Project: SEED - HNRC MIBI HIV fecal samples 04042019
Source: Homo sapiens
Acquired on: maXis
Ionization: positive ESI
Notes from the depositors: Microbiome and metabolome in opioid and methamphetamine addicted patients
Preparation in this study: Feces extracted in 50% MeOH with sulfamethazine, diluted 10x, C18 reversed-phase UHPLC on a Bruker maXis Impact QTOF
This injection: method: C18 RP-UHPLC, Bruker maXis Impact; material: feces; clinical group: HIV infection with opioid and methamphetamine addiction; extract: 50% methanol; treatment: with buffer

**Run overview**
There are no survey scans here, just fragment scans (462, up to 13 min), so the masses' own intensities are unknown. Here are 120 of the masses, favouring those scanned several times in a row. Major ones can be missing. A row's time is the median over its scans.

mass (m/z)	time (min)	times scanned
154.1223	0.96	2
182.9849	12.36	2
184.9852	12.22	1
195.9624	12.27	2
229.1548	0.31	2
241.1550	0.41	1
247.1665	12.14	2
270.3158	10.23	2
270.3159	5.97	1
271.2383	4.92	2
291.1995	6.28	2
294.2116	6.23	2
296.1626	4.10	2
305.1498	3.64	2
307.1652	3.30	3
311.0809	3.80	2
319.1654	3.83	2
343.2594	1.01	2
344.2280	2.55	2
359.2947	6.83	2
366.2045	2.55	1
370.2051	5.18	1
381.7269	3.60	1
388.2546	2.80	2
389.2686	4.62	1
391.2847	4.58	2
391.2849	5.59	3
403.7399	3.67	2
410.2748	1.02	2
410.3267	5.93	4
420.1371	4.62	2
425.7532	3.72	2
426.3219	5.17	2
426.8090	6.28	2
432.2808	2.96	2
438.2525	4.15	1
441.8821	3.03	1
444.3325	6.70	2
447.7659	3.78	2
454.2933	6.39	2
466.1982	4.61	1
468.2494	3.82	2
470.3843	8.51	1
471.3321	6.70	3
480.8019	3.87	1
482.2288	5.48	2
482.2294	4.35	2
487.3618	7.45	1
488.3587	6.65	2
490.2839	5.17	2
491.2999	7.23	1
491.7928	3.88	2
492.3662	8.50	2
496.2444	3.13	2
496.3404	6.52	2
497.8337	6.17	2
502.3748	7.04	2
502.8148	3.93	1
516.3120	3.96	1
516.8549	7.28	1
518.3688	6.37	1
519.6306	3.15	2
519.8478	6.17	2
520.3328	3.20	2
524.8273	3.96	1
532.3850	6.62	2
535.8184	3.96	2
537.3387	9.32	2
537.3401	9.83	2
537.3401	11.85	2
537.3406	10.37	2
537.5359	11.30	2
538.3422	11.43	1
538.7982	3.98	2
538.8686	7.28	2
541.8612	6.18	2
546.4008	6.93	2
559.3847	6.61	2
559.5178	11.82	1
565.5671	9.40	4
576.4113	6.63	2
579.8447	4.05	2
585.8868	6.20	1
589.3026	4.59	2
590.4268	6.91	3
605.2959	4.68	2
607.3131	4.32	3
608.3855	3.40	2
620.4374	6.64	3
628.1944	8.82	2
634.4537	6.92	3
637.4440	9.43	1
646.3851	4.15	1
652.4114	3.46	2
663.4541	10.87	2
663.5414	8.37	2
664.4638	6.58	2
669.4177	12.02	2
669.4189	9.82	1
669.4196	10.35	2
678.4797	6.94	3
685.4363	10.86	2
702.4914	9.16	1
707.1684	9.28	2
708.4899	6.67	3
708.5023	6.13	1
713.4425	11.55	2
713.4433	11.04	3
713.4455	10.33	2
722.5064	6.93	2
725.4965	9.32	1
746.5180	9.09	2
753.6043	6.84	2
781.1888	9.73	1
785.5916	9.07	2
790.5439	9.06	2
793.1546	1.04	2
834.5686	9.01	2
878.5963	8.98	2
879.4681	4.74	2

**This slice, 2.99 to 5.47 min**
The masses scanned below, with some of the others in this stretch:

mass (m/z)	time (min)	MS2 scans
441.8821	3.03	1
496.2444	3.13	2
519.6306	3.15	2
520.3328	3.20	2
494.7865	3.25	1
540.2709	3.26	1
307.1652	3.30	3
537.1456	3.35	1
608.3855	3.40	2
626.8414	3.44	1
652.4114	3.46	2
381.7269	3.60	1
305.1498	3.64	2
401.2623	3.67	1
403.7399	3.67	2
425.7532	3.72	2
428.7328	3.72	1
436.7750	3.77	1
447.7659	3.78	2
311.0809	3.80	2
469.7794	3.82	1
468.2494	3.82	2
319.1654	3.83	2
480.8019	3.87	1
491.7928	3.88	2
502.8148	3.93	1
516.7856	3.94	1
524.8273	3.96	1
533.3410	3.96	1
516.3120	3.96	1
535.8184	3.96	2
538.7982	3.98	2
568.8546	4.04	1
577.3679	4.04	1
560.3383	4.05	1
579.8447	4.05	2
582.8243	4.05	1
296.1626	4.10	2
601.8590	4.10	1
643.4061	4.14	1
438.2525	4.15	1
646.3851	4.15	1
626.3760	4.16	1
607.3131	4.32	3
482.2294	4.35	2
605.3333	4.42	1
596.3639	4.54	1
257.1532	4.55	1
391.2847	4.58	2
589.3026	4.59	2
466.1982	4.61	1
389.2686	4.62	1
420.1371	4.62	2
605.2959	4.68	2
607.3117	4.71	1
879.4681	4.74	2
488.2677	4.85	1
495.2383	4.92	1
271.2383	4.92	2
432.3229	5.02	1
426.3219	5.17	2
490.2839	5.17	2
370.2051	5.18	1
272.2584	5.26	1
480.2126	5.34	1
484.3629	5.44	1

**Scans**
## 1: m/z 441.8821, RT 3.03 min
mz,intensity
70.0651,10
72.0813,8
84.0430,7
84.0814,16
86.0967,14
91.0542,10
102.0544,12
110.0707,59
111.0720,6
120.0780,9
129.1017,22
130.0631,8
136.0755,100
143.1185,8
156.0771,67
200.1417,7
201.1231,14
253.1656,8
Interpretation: Low-mass fragments fit 136.0755 C8H10NO+, 110.0707 C5H8N3+, 102.0544 C4H8NO2+, 91.0542 C7H7+, 86.0967 C5H12N+, 72.0813 C4H10N+, 70.0651 C4H8N+. Often a marker: 136.0755 (tyrosine immonium), 110.0707 (histidine immonium); isomers are possible.

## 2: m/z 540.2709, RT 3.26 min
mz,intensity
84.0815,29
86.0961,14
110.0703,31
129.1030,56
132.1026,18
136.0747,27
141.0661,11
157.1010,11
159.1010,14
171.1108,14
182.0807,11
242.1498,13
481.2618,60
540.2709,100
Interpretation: Low-mass fragments fit 157.1010 C12H13+, 110.0703 C5H8N3+, 86.0961 C5H12N+. Often a marker: 110.0703 (histidine immonium), 86.0961 (leucine or isoleucine immonium); isomers are possible.

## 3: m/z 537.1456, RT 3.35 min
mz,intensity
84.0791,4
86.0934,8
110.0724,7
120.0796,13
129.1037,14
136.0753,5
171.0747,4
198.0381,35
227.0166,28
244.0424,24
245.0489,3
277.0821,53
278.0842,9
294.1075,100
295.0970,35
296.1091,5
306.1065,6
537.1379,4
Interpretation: Ion C23H26FN4O8S+, likely [M+H]+ of C23H25FN4O8S; structure open. Likely class: Carboxylic acids and derivatives.
Fragment ions: 120.0796: C8H10N+; 136.0753: C8H10NO+; 198.0381: C9H9FNOS+; 537.1379: C23H26FN4O8S+ (precursor)
Ranked candidates for C23H25FN4O8S [M+H]+: CC1CCOC2Cn3cc(C(=O)NCc4cc(SCC(N)C(=O)O)c(F)cc4O)c(=O)c(O)c3C(=O)N12 40%; CC1CCOC2Cn3cc(C(=O)NCc4cc(SCC(N)C(=O)O)c(O)cc4F)c(=O)c(O)c3C(=O)N12 18%; none of these 42%

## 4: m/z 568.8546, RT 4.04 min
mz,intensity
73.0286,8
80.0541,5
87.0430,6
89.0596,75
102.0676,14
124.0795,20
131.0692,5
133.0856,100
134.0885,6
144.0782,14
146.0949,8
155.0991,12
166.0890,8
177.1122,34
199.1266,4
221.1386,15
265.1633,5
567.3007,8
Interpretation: Low-mass fragments fit 133.0856 C6H13O3+, 89.0596 C4H9O2+, 73.0286 C3H5O2+. Often a marker: 133.0856 (polyethylene glycol unit), 89.0596 (polyethylene glycol unit); isomers are possible.

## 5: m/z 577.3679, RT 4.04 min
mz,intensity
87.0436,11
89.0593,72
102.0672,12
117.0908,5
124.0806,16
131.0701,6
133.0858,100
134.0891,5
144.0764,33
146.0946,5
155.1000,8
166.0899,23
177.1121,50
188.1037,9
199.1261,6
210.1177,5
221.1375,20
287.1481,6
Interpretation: Low-mass fragments fit 144.0764 C5H10N3O2+, 133.0858 C6H13O3+, 131.0701 C6H11O3+, 89.0593 C4H9O2+, 87.0436 C4H7O2+. Often a marker: 133.0858 (polyethylene glycol unit), 89.0593 (polyethylene glycol unit); isomers are possible.

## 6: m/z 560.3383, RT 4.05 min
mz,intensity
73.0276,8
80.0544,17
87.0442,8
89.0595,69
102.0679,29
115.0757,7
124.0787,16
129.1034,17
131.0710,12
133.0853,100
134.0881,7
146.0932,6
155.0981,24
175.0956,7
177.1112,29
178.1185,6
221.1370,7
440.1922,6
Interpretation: Low-mass fragments fit 115.0757 C6H11O2+, 89.0595 C4H9O2+, 87.0442 C4H7O2+, 73.0276 C3H5O2+. Often a marker: 89.0595 (polyethylene glycol unit); isomers are possible.

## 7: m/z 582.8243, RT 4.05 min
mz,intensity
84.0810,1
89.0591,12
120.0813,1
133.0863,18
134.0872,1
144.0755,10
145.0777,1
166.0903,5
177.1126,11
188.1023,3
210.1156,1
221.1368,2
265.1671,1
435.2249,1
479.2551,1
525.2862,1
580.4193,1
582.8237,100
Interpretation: Low-mass fragments fit 133.0863 C6H13O3+, 89.0591 C4H9O2+, 84.0810 C5H10N+. Often a marker: 133.0863 (polyethylene glycol unit), 89.0591 (polyethylene glycol unit); isomers are possible.

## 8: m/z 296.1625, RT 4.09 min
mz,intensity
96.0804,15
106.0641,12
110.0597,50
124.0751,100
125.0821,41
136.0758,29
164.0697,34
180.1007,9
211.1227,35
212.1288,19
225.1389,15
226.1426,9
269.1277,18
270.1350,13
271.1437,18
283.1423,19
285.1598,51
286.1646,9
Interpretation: Low-mass fragments fit 136.0758 C8H10NO+, 125.0821 C5H9N4+, 110.0597 C6H8NO+, 96.0804 C6H10N+. Often a marker: 136.0758 (tyrosine immonium); isomers are possible.

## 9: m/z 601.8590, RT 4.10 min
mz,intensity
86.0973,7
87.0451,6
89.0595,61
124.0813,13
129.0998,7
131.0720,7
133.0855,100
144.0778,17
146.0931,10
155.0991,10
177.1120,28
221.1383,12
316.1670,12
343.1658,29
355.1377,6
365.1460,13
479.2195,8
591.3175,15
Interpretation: Low-mass fragments fit 133.0855 C6H13O3+, 89.0595 C4H9O2+. Often a marker: 133.0855 (polyethylene glycol unit), 89.0595 (polyethylene glycol unit); isomers are possible.

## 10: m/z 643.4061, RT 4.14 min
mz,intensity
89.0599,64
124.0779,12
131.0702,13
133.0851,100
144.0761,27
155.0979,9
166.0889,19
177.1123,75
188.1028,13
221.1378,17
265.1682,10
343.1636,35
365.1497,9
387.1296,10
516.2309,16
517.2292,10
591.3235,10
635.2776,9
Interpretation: Low-mass fragments fit 144.0761 C5H10N3O2+, 131.0702 C6H11O3+, 89.0599 C4H9O2+. Often a marker: 89.0599 (polyethylene glycol unit); isomers are possible.

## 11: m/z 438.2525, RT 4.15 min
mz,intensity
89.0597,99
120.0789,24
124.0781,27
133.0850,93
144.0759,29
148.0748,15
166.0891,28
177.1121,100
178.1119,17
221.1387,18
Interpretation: Low-mass fragments fit 144.0759 C5H10N3O2+, 89.0597 C4H9O2+. Often a marker: 89.0597 (polyethylene glycol unit); isomers are possible.

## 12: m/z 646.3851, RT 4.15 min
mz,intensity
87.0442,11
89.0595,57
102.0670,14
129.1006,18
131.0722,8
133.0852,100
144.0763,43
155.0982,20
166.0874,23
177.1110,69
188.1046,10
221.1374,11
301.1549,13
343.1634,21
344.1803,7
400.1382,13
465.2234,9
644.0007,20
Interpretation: Low-mass fragments fit 144.0763 C5H10N3O2+, 89.0595 C4H9O2+, 87.0442 C4H7O2+. Often a marker: 89.0595 (polyethylene glycol unit); isomers are possible.

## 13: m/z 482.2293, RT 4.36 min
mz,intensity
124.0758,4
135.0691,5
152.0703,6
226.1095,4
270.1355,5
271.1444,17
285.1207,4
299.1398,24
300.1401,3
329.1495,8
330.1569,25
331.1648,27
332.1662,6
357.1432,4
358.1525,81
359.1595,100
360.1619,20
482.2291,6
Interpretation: Ion C26H32N3O6+, likely [M+H]+ of C26H31N3O6; structure open.
Fragment ions: 152.0703: C8H10NO2+; 271.1444: C16H19N2O2+; 299.1398: C20H17N3+•; 329.1495: C18H21N2O4+ loss of C8H11NO2; 330.1569: C18H22N2O4+•; 331.1648: C18H23N2O4+ loss of C8H9NO2; 357.1432: C19H21N2O5+ loss of C7H11NO; 358.1525: C19H22N2O5+•; 359.1595: C19H23N2O5+ loss of C7H9NO; 482.2291: C26H32N3O6+ (precursor)

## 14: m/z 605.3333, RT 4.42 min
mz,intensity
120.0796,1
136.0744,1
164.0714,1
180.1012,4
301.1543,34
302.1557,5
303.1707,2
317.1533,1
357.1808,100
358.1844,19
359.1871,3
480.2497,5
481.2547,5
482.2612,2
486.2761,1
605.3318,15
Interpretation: Ion C34H45N4O6+, likely [M+H]+ of C34H44N4O6; structure open.
Fragment ions: 301.1543: C17H21N2O3+; 357.1808: C20H25N2O4+; 605.3318: C34H45N4O6+ (precursor)
Ranked candidates for C34H44N4O6 [M+H]+: C=CC1=C(C)C(Cc2[nH]c(CC3N=C(CC4NC(=O)C(C)C4=CC)C(C)=C3CCC(=O)O)c(CCC(=O)OC)c2C)NC1=O 14%; none of these 86%

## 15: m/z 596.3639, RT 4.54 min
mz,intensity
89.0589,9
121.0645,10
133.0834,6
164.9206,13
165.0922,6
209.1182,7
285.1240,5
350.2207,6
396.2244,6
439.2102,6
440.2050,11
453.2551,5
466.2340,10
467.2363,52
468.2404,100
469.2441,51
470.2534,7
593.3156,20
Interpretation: Composition C28H54NO12+; not identified further. This scan alone may not settle the call.

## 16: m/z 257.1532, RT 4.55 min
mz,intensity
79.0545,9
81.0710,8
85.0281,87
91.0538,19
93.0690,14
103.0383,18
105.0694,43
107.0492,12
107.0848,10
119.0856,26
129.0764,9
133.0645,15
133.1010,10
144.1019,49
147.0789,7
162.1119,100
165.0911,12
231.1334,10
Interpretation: Low-mass fragments fit 165.0911 C10H13O2+, 133.1010 C10H13+, 119.0856 C9H11+, 107.0848 C8H11+, 107.0492 C7H7O+, 105.0694 C8H9+, 93.0690 C7H9+, 91.0538 C7H7+, 85.0281 C4H5O2+, 79.0545 C6H7+. Often a marker: 91.0538 (benzyl or tropylium); isomers are possible.

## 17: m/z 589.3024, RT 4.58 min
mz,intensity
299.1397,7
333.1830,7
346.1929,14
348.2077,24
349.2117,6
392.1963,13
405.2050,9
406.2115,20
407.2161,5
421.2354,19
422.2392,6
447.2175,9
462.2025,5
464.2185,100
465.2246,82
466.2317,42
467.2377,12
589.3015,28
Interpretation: Ion C33H41N4O6+, likely [M+H]+ of C33H40N4O6; structure open.
Fragment ions: 299.1397: C17H19N2O3+; 346.1929: C24H26O2+•; 392.1963: C23H26N3O3+ loss of C10H15NO3; 405.2050: C26H29O4+ loss of C7H12N4O2; 406.2115: C24H28N3O3+ loss of C9H13NO3; 421.2354: C27H33O4+ loss of C6H8N4O2; 447.2175: C28H31O5+ loss of C5H10N4O; 462.2025: C26H28N3O5+ loss of C7H13NO; 466.2317: C26H32N3O5+ loss of C7H9NO; 589.3015: C33H41N4O6+ (precursor)
Ranked candidates for C33H40N4O6 [M+H]+: CC=C1C(=CC2=NC(=Cc3[nH]c(CC4NC(=O)C(CC)=C4C)c(C)c3CCC(=O)O)C(CCC(=O)O)=C2C)NC(=O)C1C (in silico) 13%; none of these 87%

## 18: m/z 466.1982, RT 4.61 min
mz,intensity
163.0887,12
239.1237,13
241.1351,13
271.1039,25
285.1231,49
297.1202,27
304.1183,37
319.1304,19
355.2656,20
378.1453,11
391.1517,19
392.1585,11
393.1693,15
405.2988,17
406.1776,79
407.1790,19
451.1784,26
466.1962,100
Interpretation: Ion C25H28N3O6+, likely [M+H]+ of C25H27N3O6; structure open.
Fragment ions: 239.1237: C8H19N2O6+; 271.1039: C12H17NO6+•; 285.1231: C16H17N2O3+ loss of C9H11NO3; 297.1202: C14H19NO6+•; 304.1183: C16H18NO5+ loss of C9H10N2O; 319.1304: C19H17N3O2+•; 392.1585: C22H22N3O4+ loss of C3H6O2; 393.1693: C24H25O5+ loss of CH3N3O; 466.1962: C25H28N3O6+ (precursor)
Ranked candidates for C25H27N3O6 [M+H]+: Uroerythrin, C=CC1=C(C)C(=O)N=C1C=c1[nH]c(=Cc2[nH]c(O)c(C)c2CCC(=O)O)c(CCC(=O)O)c1C 29%; C=CC1=C(C)C(=Cc2[nH]c(C=C3NC(=O)C(C)=C3CCC(=O)O)c(CCC(=O)O)c2C)NC1=O 25%; none of these 46%

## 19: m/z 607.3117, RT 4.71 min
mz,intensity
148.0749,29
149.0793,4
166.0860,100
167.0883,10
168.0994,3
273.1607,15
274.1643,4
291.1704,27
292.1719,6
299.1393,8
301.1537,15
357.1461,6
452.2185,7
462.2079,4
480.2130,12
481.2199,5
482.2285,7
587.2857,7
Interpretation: Tentative composition C33H43N4O7+.
Fragment ions: 148.0749: C9H10NO+; 166.0860: C9H12NO2+; 291.1704: C16H23N2O3+; 299.1393: C17H19N2O3+; 301.1537: C17H21N2O3+; 480.2130: C26H30N3O6+ loss of C7H13NO; 481.2199: C28H33O7+ loss of C5H10N4; 482.2285: C26H32N3O6+ loss of C7H11NO

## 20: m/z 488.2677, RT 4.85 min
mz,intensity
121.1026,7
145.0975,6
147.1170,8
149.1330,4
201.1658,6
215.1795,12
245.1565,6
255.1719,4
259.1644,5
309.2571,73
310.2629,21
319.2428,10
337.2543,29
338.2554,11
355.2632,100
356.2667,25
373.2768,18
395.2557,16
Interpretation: Ion C24H42NO7S+, likely [M+NH4]+ of C24H38O7S; structure open.

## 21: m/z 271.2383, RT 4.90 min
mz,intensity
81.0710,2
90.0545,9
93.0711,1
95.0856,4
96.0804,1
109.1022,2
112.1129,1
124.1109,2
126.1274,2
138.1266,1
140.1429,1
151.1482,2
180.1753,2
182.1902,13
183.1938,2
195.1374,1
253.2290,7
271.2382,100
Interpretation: Tentative composition C15H31N2O2+. This scan alone may not settle the call.
Fragment ions: 90.0545: C3H8NO2+ loss of C12H23N; 95.0856: C7H11+ loss of C8H20N2O2; 96.0804: C6H10N+ loss of C9H21NO2; 124.1109: C8H14N+ loss of C7H17NO2; 126.1274: C8H16N+ loss of C7H15NO2; 138.1266: C9H16N+ loss of C6H15NO2; 140.1429: C9H18N+ loss of C6H13NO2; 151.1482: C11H19+ loss of C4H12N2O2; 182.1902: C12H24N+ loss of C3H7NO2; 271.2382: C15H31N2O2+ (precursor)

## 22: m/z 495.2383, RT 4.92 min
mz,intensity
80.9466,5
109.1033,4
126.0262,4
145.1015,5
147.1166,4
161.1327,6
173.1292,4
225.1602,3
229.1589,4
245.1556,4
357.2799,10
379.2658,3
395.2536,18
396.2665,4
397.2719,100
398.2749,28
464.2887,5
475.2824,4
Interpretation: Ion C24H40NaO7S+, likely [M+Na]+ of C24H40O7S; structure open.
Fragment ions: 145.1015: C11H13+; 161.1327: C12H17+; 397.2719: C24H38NaO3+ loss of H2O4S
Ranked candidates for C24H40O7S [M+Na]+: CC(CCC(=O)O)C1CCC2C3CCC4CC(OS(=O)(=O)O)CCC4(C)C3CC(O)C12C 10%; deoxycholic acid 12-sulfate, CC(CCC(=O)O)C1CCC2C3CCC4CC(O)CCC4(C)C3CC(OS(=O)(=O)O)C12C 5%; Ursodeoxycholic acid 3-sulfate, CC(CCC(=O)O)C1CCC2C3C(O)CC4CC(OS(=O)(=O)O)CCC4(C)C3CCC12C 4%; none of these 81%

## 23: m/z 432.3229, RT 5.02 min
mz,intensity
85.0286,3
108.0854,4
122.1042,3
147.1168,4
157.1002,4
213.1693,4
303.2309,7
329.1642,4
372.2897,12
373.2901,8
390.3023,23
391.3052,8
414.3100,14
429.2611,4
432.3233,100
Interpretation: Ion C25H42N3O3+, likely [M+H]+ of C25H41N3O3; structure open.

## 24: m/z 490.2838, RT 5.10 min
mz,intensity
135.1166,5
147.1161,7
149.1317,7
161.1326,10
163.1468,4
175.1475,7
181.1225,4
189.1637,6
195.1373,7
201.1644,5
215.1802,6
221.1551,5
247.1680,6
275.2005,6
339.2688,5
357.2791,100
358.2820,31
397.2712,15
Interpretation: Composition C24H44NO7S+; not identified further.

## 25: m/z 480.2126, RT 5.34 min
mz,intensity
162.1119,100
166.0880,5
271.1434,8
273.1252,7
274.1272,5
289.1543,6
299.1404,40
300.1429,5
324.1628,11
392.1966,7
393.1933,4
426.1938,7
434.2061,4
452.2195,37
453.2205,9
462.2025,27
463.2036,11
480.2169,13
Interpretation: Ion C26H30N3O6+, likely [M+H]+ of C26H29N3O6; structure open. Likely class: Tetrapyrroles and derivatives. This scan alone may not settle the call.
Fragment ions: 162.1119: C7H16NO3+; 271.1434: C16H19N2O2+; 274.1272: C12H20NO6+; 289.1543: C16H21N2O3+ loss of C10H9NO3; 299.1404: C20H17N3+•; 324.1628: C23H20N2+•; 392.1966: C23H26N3O3+ loss of C3H4O3; 434.2061: C25H28N3O4+ loss of CH2O2; 462.2025: C26H28N3O5+ loss of H2O; 480.2169: C26H30N3O6+ (precursor)
Ranked candidates for C26H29N3O6 [M+H]+: C=CC1=C(C)C(=Cc2[nH]c(Cc3[nH]c(C=O)c(C)c3CCC(=O)O)c(CCC(=O)O)c2C)NC1=O 10%; C=CC1=C(C)C(=O)NC1=Cc1[nH]c(Cc2[nH]c(C=O)c(C)c2CCC(=O)O)c(CCC(=O)O)c1C 5%; none of these 85%

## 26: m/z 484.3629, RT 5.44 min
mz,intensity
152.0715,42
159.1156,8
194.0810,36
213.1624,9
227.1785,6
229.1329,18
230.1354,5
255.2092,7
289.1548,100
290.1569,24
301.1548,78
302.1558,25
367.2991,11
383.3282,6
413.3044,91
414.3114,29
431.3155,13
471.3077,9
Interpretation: Tentative composition C27H50NO6+.

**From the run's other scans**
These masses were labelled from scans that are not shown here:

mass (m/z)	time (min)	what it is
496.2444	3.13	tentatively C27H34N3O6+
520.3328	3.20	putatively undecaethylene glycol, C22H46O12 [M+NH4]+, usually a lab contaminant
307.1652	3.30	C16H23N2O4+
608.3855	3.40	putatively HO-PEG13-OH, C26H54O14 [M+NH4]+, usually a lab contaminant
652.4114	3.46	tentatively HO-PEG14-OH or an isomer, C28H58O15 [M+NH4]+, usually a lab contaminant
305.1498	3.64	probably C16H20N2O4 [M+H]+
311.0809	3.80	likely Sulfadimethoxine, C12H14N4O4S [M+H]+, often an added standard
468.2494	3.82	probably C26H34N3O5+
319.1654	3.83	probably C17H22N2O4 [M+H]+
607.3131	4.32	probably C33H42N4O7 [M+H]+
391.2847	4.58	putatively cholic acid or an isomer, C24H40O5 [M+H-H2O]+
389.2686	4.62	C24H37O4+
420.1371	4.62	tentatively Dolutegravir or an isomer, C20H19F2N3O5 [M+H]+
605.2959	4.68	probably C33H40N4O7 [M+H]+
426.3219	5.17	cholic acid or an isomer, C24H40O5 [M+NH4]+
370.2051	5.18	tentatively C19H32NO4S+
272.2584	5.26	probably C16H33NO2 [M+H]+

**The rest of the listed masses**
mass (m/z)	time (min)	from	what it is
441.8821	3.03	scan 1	unknown
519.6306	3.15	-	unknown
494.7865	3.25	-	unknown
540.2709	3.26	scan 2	unknown
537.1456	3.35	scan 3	probably C23H25FN4O8S [M+H]+
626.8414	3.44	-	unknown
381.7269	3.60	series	probably a PEG-type polymer or detergent, one of a series 44.026 Da apart in neutral mass
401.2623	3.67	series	probably a PEG-type polymer or detergent, one of a series 44.026 Da apart in neutral mass
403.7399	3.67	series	probably a PEG-type polymer or detergent, one of a series 44.026 Da apart in neutral mass
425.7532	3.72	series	probably a PEG-type polymer or detergent, one of a series 44.026 Da apart in neutral mass
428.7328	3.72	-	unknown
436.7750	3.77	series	probably a PEG-type polymer or detergent, one of a series 44.026 Da apart in neutral mass
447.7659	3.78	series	probably a PEG-type polymer or detergent, one of a series 44.026 Da apart in neutral mass
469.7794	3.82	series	probably a PEG-type polymer or detergent, one of a series 44.026 Da apart in neutral mass
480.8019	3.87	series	probably a PEG-type polymer or detergent, one of a series 44.026 Da apart in neutral mass
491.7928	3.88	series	probably a PEG-type polymer or detergent, one of a series 44.026 Da apart in neutral mass
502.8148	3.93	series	probably a PEG-type polymer or detergent, one of a series 44.026 Da apart in neutral mass
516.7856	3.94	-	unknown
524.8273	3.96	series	probably a PEG-type polymer or detergent, one of a series 44.026 Da apart in neutral mass
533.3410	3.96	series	probably a PEG-type polymer or detergent, one of a series 44.026 Da apart in neutral mass
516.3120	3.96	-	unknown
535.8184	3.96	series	probably a PEG-type polymer or detergent, one of a series 44.026 Da apart in neutral mass
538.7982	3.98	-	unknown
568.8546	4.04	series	probably a PEG-type polymer or detergent, one of a series 44.026 Da apart in neutral mass
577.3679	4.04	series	probably a PEG-type polymer or detergent, one of a series 44.026 Da apart in neutral mass
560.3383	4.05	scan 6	unknown
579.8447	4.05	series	probably a PEG-type polymer or detergent, one of a series 44.026 Da apart in neutral mass
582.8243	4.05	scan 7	unknown
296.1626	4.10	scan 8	unknown
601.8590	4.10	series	probably a PEG-type polymer or detergent, one of a series 44.026 Da apart in neutral mass
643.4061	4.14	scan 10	unknown
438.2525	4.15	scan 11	unknown
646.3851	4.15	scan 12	unknown
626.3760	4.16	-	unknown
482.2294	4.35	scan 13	probably C26H31N3O6 [M+H]+
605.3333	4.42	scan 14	probably C34H44N4O6 [M+H]+
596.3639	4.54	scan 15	probably C28H54NO12+
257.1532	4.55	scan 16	unknown
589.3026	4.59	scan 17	probably C33H40N4O6 [M+H]+
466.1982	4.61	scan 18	probably C25H27N3O6 [M+H]+
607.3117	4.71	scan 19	tentatively C33H43N4O7+
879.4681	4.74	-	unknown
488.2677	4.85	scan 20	probably C24H38O7S [M+NH4]+
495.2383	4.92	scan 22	probably C24H40O7S [M+Na]+
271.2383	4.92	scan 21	tentatively C15H31N2O2+
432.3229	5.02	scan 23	probably C25H41N3O3 [M+H]+
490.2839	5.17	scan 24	probably C24H44NO7S+
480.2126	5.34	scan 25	probably C26H29N3O6 [M+H]+
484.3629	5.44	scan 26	tentatively C27H50NO6+